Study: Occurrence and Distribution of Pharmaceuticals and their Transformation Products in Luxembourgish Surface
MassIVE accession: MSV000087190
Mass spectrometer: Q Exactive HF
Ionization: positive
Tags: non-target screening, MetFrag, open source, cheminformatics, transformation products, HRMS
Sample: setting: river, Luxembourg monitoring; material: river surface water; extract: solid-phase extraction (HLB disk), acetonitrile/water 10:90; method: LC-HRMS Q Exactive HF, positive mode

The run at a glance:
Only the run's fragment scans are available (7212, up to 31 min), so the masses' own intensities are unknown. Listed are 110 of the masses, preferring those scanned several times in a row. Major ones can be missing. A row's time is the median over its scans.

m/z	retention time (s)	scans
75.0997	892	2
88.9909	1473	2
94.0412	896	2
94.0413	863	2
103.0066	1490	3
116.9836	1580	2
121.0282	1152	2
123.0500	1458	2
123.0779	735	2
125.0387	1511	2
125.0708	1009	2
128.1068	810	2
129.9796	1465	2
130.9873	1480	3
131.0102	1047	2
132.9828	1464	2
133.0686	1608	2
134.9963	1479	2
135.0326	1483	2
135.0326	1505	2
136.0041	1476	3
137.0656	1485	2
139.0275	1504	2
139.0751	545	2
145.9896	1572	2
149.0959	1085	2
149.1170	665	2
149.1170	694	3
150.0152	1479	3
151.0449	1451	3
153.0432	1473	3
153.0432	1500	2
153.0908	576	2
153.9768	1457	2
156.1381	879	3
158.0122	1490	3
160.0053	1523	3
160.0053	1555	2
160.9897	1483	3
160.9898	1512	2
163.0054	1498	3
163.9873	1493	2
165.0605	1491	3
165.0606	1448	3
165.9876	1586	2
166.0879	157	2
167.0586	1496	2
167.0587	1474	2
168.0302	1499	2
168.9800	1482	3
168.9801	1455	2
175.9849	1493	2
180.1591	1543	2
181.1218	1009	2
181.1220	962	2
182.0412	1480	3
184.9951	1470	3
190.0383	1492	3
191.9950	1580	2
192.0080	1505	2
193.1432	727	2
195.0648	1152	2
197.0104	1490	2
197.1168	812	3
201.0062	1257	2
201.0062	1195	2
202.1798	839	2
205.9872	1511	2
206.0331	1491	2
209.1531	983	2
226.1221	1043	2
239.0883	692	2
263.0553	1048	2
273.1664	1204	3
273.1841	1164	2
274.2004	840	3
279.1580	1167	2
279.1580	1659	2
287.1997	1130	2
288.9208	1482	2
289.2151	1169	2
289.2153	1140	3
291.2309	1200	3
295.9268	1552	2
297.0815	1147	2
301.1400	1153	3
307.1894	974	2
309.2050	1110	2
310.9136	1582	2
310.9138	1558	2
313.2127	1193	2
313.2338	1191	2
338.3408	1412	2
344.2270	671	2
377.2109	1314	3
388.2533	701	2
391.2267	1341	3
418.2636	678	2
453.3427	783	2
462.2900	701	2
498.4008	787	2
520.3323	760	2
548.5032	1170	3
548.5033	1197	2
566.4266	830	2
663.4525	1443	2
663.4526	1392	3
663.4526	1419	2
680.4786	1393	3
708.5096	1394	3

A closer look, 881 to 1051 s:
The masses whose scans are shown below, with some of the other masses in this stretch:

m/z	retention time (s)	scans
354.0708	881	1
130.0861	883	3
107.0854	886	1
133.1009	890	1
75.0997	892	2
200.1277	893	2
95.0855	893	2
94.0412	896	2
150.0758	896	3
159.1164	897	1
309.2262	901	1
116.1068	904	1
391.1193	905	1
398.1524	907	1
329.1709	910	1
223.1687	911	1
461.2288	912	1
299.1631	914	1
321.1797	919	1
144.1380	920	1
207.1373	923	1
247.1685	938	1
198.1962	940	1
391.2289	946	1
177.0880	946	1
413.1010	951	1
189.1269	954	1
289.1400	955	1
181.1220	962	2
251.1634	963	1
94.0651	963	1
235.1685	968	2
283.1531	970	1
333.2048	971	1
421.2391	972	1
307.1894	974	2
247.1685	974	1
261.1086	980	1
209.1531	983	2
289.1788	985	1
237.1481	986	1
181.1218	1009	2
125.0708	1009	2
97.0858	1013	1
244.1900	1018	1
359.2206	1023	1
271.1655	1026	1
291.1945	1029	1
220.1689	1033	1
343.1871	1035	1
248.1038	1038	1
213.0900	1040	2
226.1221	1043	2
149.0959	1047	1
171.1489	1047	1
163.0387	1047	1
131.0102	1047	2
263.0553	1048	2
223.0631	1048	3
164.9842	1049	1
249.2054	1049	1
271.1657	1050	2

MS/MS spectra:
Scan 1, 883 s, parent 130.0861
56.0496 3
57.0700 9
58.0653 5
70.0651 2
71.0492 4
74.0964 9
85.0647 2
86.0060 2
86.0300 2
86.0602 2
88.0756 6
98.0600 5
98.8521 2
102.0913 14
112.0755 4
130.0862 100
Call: The ion is C6H12NO2+.
Peaks:
  m/z 56.0496 C3H6N+ loss of C3H6O2
  m/z 57.0700 C4H9+ loss of C2H3NO2
  m/z 58.0653 C3H8N+ loss of C3H4O2
  m/z 70.0651 C4H8N+ loss of C2H4O2
  m/z 71.0492 C4H7O+ loss of C2H5NO
  m/z 74.0964 C4H12N+ loss of C2O2
  m/z 85.0647 C5H9O+ loss of CH3NO
  m/z 86.0602 C4H8NO+ loss of C2H4O
  m/z 88.0756 C4H10NO+ loss of C2H2O
  m/z 98.0600 C5H8NO+ loss of CH4O
  m/z 102.0913 C5H12NO+ loss of CO
  m/z 112.0755 C6H10NO+ loss of H2O
  m/z 130.0862 precursor

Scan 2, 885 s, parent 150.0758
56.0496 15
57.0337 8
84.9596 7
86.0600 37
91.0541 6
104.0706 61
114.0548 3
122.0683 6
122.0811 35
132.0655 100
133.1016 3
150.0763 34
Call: C5H12NO4+; most likely C5H11NO4 as [M+H]+. No structure assigned.
Chance of each structure for C5H11NO4 [M+H]+:
  0.48 N-[1,3-dihydroxy-2-(hydroxymethyl)propan-2-yl]formamide, O=CNC(CO)(CO)CO
  0.10 N-(2,3,4-trihydroxybutyl)formamide, O=CNCC(O)C(O)CO
  0.42 not listed
Peaks:
  m/z 56.0496 C3H6N+ loss of C2H6O4
  m/z 57.0337 C3H5O+ loss of C2H7NO3
  m/z 86.0600 C4H8NO+ loss of CH2O2 + H2O
  m/z 104.0706 C4H10NO2+ loss of CH2O2
  m/z 122.0811 C4H12NO3+ loss of CO
  m/z 132.0655 C5H10NO3+ loss of H2O
  m/z 150.0763 precursor

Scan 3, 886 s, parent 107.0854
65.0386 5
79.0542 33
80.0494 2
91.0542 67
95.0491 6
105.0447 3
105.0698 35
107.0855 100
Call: The ion is C8H11+.
Chance of each structure for C8H12O [M+H-H2O]+:
  0.07 2,5-dimethylcyclohexa-2,4-dien-1-ol, CC1=CC=C(C)C(O)C1
  0.06 1,5-dimethylcyclohexa-2,4-dien-1-ol, CC1=CC=CC(C)(O)C1
  0.05 1,4-dimethylcyclohexa-2,4-dien-1-ol, CC1=CCC(C)(O)C=C1
  0.82 not listed
Peaks:
  m/z 65.0386 C5H5+ loss of C3H6
  m/z 79.0542 C6H7+ loss of C2H4
  m/z 91.0542 C7H7+ loss of CH4
  m/z 107.0855 precursor

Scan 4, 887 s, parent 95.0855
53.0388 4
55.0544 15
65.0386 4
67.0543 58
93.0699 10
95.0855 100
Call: The ion is C7H11+.
Peaks:
  m/z 53.0388 C4H5+ loss of C3H6
  m/z 55.0544 C4H7+ loss of C3H4
  m/z 65.0386 C5H5+ loss of C2H6
  m/z 67.0543 C5H7+ loss of C2H4
  m/z 95.0855 precursor

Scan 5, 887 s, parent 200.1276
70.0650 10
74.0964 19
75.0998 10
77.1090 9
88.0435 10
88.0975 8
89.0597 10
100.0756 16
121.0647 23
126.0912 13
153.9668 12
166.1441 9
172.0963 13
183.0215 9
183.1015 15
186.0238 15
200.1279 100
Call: The ion is C10H18NO3+.
Peaks:
  m/z 70.0650 C4H8N+
  m/z 74.0964 C4H12N+
  m/z 89.0597 C4H9O2+
  m/z 100.0756 C5H10NO+
  m/z 121.0647 C8H9O+
  m/z 126.0912 C7H12NO+ loss of C3H6O2
  m/z 172.0963 C8H14NO3+ loss of C2H4
  m/z 183.1015 C10H15O3+ loss of NH3
  m/z 200.1279 precursor

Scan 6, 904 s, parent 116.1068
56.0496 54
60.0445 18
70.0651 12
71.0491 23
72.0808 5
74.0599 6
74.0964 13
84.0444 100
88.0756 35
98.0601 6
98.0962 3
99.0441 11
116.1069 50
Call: The ion is C6H14NO+.
Peaks:
  m/z 56.0496 C3H6N+ loss of C3H8O
  m/z 60.0445 C2H6NO+ loss of C4H8
  m/z 70.0651 C4H8N+ loss of C2H6O
  m/z 71.0491 C4H7O+ loss of C2H7N
  m/z 72.0808 C4H10N+ loss of C2H4O
  m/z 74.0599 C3H8NO+ loss of C3H6
  m/z 74.0964 C4H12N+ loss of C2H2O
  m/z 88.0756 C4H10NO+ loss of C2H4
  m/z 116.1069 precursor

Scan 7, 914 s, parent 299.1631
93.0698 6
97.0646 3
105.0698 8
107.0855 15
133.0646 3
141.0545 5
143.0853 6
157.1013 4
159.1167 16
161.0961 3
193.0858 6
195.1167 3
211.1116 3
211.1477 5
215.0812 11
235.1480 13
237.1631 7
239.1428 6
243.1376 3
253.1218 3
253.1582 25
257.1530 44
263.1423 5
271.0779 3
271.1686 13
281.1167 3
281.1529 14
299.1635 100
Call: The ion is C19H23O3+.
Peaks:
  m/z 93.0698 C7H9+
  m/z 97.0646 C6H9O+
  m/z 105.0698 C8H9+
  m/z 107.0855 C8H11+
  m/z 133.0646 C9H9O+
  m/z 141.0545 C7H9O3+
  m/z 143.0853 C11H11+
  m/z 157.1013 C12H13+
  m/z 159.1167 C12H15+
  m/z 161.0961 C11H13O+
  m/z 193.0858 C11H13O3+
  m/z 195.1167 C15H15+
  m/z 211.1116 C15H15O+ loss of C4H8O2
  m/z 211.1477 C16H19+ loss of C3H4O3
  m/z 235.1480 C18H19+ loss of CH2O2 + H2O
  m/z 237.1631 C18H21+ loss of CH2O3
  m/z 239.1428 C17H19O+ loss of C2H4O2
  m/z 243.1376 C16H19O2+ loss of C3H4O
  m/z 253.1218 C17H17O2+ loss of C2H6O
  m/z 253.1582 C18H21O+ loss of CH2O2
  m/z 257.1530 C17H21O2+ loss of C2H2O
  m/z 263.1423 C19H19O+ loss of 2 H2O
  m/z 271.1686 C18H23O2+ loss of CO
  m/z 281.1529 C19H21O2+ loss of H2O
  m/z 299.1635 precursor

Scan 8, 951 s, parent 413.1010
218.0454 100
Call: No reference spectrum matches. Candidate ion formulas, none certain: C17H21N2O8S+, score 0.23.

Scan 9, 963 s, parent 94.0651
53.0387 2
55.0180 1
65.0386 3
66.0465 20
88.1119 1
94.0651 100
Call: The ion is C6H8N+. Likely class: Benzene and substituted derivatives.
Peaks:
  m/z 53.0387 C4H5+ loss of C2H3N
  m/z 65.0386 C5H5+ loss of CH3N
  m/z 94.0651 precursor

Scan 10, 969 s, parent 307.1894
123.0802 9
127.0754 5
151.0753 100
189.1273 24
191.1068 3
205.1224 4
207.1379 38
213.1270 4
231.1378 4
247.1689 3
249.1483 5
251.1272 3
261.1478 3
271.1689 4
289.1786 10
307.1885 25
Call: The ion is C18H27O4+.
Peaks:
  m/z 123.0802 C8H11O+
  m/z 127.0754 C7H11O2+
  m/z 151.0753 C9H11O2+
  m/z 189.1273 C13H17O+
  m/z 207.1379 C13H19O2+
  m/z 249.1483 C15H21O3+ loss of C3H6O
  m/z 271.1689 C18H23O2+ loss of 2 H2O
  m/z 289.1786 C18H25O3+ loss of H2O
  m/z 307.1885 precursor

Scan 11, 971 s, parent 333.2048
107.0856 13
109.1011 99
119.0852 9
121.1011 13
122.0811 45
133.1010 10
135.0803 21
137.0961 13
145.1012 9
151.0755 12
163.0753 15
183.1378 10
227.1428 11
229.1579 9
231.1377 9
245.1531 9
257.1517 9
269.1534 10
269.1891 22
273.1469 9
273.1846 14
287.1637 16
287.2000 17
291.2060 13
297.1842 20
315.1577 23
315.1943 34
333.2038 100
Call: The ion is C20H29O4+.
Peaks:
  m/z 107.0856 C8H11+
  m/z 109.1011 C8H13+
  m/z 119.0852 C9H11+
  m/z 121.1011 C9H13+
  m/z 133.1010 C10H13+
  m/z 135.0803 C9H11O+
  m/z 137.0961 C9H13O+
  m/z 145.1012 C11H13+
  m/z 151.0755 C9H11O2+
  m/z 163.0753 C10H11O2+
  m/z 183.1378 C11H19O2+
  m/z 227.1428 C16H19O+
  m/z 229.1579 C16H21O+
  m/z 231.1377 C15H19O2+
  m/z 245.1531 C16H21O2+ loss of C4H8O2
  m/z 269.1534 C18H21O2+
  m/z 269.1891 C19H25O+ loss of CH2O2 + H2O
  m/z 273.1469 C17H21O3+ loss of C3H8O
  m/z 273.1846 C18H25O2+ loss of C2H4O2
  m/z 287.1637 C18H23O3+ loss of C2H6O
  m/z 287.2000 C19H27O2+ loss of CH2O2
  m/z 297.1842 C20H25O2+ loss of 2 H2O
  m/z 315.1943 C20H27O3+ loss of H2O
  m/z 333.2038 precursor

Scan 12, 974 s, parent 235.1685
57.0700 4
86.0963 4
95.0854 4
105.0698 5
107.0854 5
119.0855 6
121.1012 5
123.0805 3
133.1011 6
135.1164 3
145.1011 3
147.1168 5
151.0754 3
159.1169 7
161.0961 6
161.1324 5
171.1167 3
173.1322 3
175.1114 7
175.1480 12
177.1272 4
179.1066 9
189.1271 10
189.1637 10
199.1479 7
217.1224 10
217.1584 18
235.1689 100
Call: Formula only (level 4): ion C15H23O2+; adduct uncertain.
Peaks:
  m/z 57.0700 C4H9+
  m/z 95.0854 C7H11+
  m/z 105.0698 C8H9+
  m/z 107.0854 C8H11+
  m/z 119.0855 C9H11+
  m/z 121.1012 C9H13+
  m/z 123.0805 C8H11O+
  m/z 133.1011 C10H13+
  m/z 135.1164 C10H15+
  m/z 145.1011 C11H13+ loss of C4H10O2
  m/z 147.1168 C11H15+ loss of C4H8O2
  m/z 151.0754 C9H11O2+ loss of C6H12
  m/z 159.1169 C12H15+ loss of C3H8O2
  m/z 161.0961 C11H13O+ loss of C4H10O
  m/z 161.1324 C12H17+ loss of C3H6O2
  m/z 171.1167 C13H15+
  m/z 173.1322 C13H17+ loss of C2H6O2
  m/z 175.1114 C12H15O+ loss of C3H8O
  m/z 175.1480 C13H19+ loss of C2H4O2
  m/z 177.1272 C12H17O+ loss of C3H6O
  m/z 179.1066 C11H15O2+ loss of C4H8
  m/z 189.1271 C13H17O+ loss of C2H6O
  m/z 189.1637 C14H21+ loss of CH2O2
  m/z 199.1479 C15H19+ loss of 2 H2O
  m/z 217.1584 C15H21O+ loss of H2O
  m/z 235.1689 precursor

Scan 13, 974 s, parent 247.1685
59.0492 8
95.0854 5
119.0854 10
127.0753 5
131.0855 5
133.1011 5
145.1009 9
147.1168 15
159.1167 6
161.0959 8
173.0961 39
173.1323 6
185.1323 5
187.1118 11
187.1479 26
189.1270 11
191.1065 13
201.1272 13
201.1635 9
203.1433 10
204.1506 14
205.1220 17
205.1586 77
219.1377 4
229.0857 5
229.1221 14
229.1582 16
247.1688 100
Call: The ion is C16H23O2+.
Peaks:
  m/z 59.0492 C3H7O+
  m/z 95.0854 C7H11+
  m/z 119.0854 C9H11+
  m/z 127.0753 C7H11O2+
  m/z 131.0855 C10H11+
  m/z 133.1011 C10H13+
  m/z 145.1009 C11H13+
  m/z 147.1168 C11H15+
  m/z 159.1167 C12H15+ loss of C4H8O2
  m/z 161.0959 C11H13O+ loss of C5H10O
  m/z 173.0961 C12H13O+ loss of C4H10O
  m/z 173.1323 C13H17+ loss of C3H6O2
  m/z 185.1323 C14H17+ loss of C2H6O2
  m/z 187.1118 C13H15O+ loss of C3H8O
  m/z 187.1479 C14H19+ loss of C2H4O2
  m/z 189.1270 C13H17O+ loss of C3H6O
  m/z 191.1065 C12H15O2+ loss of C4H8
  m/z 201.1272 C14H17O+ loss of C2H6O
  m/z 201.1635 C15H21+ loss of CH2O2
  m/z 203.1433 C14H19O+ loss of C2H4O
  m/z 204.1506 C14H20O+•
  m/z 205.1220 C13H17O2+ loss of C3H6
  m/z 205.1586 C14H21O+ loss of C2H2O
  m/z 219.1377 C14H19O2+ loss of C2H4
  m/z 229.1582 C16H21O+ loss of H2O
  m/z 247.1688 precursor

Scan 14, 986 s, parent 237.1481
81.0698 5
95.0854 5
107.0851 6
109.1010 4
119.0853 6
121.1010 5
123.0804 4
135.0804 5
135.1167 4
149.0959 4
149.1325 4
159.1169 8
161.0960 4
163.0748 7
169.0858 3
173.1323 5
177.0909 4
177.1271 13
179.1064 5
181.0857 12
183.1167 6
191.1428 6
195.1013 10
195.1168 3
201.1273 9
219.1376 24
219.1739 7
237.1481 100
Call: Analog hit: parthenolide | C=C1C(=O)OC2C1CCC(C)=CCCC1(C)OC21 | [M+H]+ | delta -12.0000 | -C. So [M+H]+ of C14H20O3. The link is tentative.
Peaks:
  m/z 81.0698 C6H9+
  m/z 95.0854 C7H11+
  m/z 107.0851 C8H11+
  m/z 109.1010 C8H13+
  m/z 119.0853 C9H11+
  m/z 121.1010 C9H13+
  m/z 123.0804 C8H11O+
  m/z 135.0804 C9H11O+
  m/z 135.1167 C10H15+
  m/z 149.0959 C10H13O+ loss of C4H8O2
  m/z 149.1325 C11H17+ loss of C3H4O3
  m/z 159.1169 C12H15+ loss of C2H6O3
  m/z 161.0960 C11H13O+ loss of C3H8O2
  m/z 163.0748 C10H11O2+ loss of C4H10O
  m/z 173.1323 C13H17+ loss of CH2O2 + H2O
  m/z 177.0909 C11H13O2+ loss of C3H8O
  m/z 177.1271 C12H17O+ loss of C2H4O2
  m/z 179.1064 C11H15O2+ loss of C3H6O
  m/z 183.1167 C14H15+ loss of 3 H2O
  m/z 191.1428 C13H19O+ loss of CH2O2
  m/z 201.1273 C14H17O+ loss of 2 H2O
  m/z 219.1376 C14H19O2+ loss of H2O
  m/z 237.1481 precursor

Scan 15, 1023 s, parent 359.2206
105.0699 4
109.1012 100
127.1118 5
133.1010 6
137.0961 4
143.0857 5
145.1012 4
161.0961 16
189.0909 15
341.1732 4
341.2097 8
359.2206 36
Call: The ion is C22H31O4+.
Peaks:
  m/z 109.1012 C8H13+
  m/z 127.1118 C8H15O+
  m/z 133.1010 C10H13+
  m/z 137.0961 C9H13O+
  m/z 143.0857 C11H11+
  m/z 161.0961 C11H13O+
  m/z 189.0909 C12H13O2+
  m/z 341.2097 C22H29O3+ loss of H2O
  m/z 359.2206 precursor

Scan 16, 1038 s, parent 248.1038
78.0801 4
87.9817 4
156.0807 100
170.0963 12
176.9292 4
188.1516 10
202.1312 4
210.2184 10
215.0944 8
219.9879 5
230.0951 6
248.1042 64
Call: C15H15NNaO+; most likely C15H15NO as [M+Na]+. No structure assigned. Another ion of the same compound would help confirm this.
Peaks:
  m/z 156.0807 C11H10N+ loss of C4H5NaO
  m/z 170.0963 C12H12N+ loss of C3H3NaO
  m/z 230.0951 C15H13NNa+ loss of H2O
  m/z 248.1042 precursor

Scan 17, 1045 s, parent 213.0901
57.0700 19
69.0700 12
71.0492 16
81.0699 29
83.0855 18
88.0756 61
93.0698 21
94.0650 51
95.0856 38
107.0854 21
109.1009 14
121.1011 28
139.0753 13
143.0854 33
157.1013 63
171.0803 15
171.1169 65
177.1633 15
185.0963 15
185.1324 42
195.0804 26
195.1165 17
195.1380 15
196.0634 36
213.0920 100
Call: Tentative composition C14H13O2+. The call may need more than this one scan.

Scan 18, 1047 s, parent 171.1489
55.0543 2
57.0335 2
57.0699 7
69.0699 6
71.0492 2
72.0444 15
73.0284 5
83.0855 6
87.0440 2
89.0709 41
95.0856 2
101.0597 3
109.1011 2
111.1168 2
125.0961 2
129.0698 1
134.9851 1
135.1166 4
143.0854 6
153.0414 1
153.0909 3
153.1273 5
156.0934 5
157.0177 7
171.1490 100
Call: Tentatively 3-Cyclohexyl-1,1-dimethylurea, CN(C)C(=O)NC1CCCCC1 or a related isomer (C9H18N2O, [M+H]+).
Chance of each structure for C9H18N2O [M+H]+:
  0.32 3-Cyclohexyl-1,1-dimethylurea, CN(C)C(=O)NC1CCCCC1
  0.68 not listed
Peaks:
  m/z 57.0699 C4H9+
  m/z 69.0699 C5H9+
  m/z 71.0492 C4H7O+
  m/z 72.0444 C3H6NO+ loss of C6H13N
  m/z 83.0855 C6H11+ loss of C3H8N2O
  m/z 89.0709 C3H9N2O+ loss of C6H10
  m/z 109.1011 C8H13+ loss of CH6N2O
  m/z 111.1168 C8H15+ loss of CH4N2O
  m/z 125.0961 C8H13O+ loss of CH6N2
  m/z 171.1490 precursor

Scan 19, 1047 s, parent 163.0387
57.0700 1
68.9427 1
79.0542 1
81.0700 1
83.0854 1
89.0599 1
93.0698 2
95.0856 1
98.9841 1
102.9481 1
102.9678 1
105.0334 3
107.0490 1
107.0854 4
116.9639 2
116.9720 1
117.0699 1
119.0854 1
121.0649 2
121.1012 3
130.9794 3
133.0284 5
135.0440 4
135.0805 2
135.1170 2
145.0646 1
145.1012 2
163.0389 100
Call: The ion is C9H7O3+.

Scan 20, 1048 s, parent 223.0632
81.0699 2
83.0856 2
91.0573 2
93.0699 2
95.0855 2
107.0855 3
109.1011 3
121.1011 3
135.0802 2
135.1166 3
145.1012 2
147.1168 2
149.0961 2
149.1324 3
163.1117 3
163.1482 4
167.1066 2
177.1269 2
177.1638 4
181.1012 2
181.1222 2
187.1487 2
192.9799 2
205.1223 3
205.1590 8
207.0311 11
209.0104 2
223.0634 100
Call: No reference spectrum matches. Formula: undetermined. Low-mass fragments fit 107.0855 C8H11+, 95.0855 C7H11+, 93.0699 C7H9+, 83.0856 C6H11+, 81.0699 C6H9+.

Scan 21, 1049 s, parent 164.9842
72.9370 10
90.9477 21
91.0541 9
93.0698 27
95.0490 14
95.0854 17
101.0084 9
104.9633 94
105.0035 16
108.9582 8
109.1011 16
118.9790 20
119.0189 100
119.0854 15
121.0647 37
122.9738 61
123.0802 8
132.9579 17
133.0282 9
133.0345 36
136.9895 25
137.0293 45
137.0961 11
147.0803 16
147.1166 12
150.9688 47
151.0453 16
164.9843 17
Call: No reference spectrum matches. Formula: undetermined. Losses from the precursor: CO to 136.9895, C2H2O to 122.9738, CH2O2 to 118.9790, C2H4O2 to 104.9633.

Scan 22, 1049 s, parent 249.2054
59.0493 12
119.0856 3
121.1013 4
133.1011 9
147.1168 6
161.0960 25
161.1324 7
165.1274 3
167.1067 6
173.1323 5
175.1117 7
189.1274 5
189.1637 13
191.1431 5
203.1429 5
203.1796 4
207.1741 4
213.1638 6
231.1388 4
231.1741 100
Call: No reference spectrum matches. Formula: undetermined. Low-mass fragments fit 59.0493 C3H7O+.

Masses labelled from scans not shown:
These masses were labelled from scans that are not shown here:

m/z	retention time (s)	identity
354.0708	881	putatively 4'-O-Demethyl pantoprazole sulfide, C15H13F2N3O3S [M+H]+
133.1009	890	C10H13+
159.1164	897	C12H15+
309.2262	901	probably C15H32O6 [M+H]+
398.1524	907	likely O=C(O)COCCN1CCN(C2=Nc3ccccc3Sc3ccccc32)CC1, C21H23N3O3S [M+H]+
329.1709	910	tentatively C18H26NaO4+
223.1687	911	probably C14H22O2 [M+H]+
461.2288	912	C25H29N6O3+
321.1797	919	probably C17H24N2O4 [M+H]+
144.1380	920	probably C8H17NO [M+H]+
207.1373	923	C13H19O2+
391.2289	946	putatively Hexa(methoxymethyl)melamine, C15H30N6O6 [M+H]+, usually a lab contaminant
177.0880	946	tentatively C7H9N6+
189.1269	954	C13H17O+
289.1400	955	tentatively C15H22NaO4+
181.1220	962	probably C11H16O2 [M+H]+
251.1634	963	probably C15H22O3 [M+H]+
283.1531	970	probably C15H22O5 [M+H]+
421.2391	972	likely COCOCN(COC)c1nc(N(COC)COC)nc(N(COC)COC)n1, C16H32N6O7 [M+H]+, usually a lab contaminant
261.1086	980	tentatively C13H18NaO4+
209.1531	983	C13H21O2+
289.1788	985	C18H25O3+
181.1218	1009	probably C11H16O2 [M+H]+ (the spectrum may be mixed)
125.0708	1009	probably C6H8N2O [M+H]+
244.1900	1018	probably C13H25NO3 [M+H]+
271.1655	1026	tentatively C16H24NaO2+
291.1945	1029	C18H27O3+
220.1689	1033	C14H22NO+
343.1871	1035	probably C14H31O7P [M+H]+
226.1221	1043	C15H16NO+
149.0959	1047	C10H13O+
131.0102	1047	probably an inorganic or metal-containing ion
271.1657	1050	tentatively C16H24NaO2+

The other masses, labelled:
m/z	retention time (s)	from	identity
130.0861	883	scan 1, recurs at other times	C6H12NO2+ (perhaps background, or a peak's tail)
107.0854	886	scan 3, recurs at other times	C8H11+ (perhaps background, or a peak's tail)
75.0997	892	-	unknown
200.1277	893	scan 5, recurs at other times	C10H18NO3+ (perhaps background, or a peak's tail)
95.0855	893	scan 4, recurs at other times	C7H11+ (perhaps background, or a peak's tail)
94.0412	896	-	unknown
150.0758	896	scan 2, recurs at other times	probably C5H11NO4 [M+H]+ (perhaps background, or a peak's tail)
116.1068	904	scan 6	C6H14NO+
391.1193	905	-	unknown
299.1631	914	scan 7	C19H23O3+
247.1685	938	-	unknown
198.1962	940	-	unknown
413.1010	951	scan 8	unknown
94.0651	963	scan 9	C6H8N+
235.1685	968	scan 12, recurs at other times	C15H23O2+ (perhaps background, or a peak's tail)
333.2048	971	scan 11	C20H29O4+
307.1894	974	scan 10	C18H27O4+
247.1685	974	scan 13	C16H23O2+
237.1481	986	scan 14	probably C14H20O3 [M+H]+
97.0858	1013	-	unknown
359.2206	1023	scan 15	C22H31O4+
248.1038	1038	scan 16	probably C15H15NO [M+Na]+
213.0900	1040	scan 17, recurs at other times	tentatively C14H13O2+ (perhaps background, or a peak's tail)
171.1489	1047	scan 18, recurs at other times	tentatively 3-Cyclohexyl-1,1-dimethylurea or an isomer, C9H18N2O [M+H]+ (perhaps background, or a peak's tail)
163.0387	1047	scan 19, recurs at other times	probably C9H7O3+ (perhaps background, or a peak's tail)
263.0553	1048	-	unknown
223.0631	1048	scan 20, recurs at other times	unknown (perhaps background, or a peak's tail)
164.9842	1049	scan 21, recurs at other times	unknown (perhaps background, or a peak's tail)
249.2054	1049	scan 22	unknown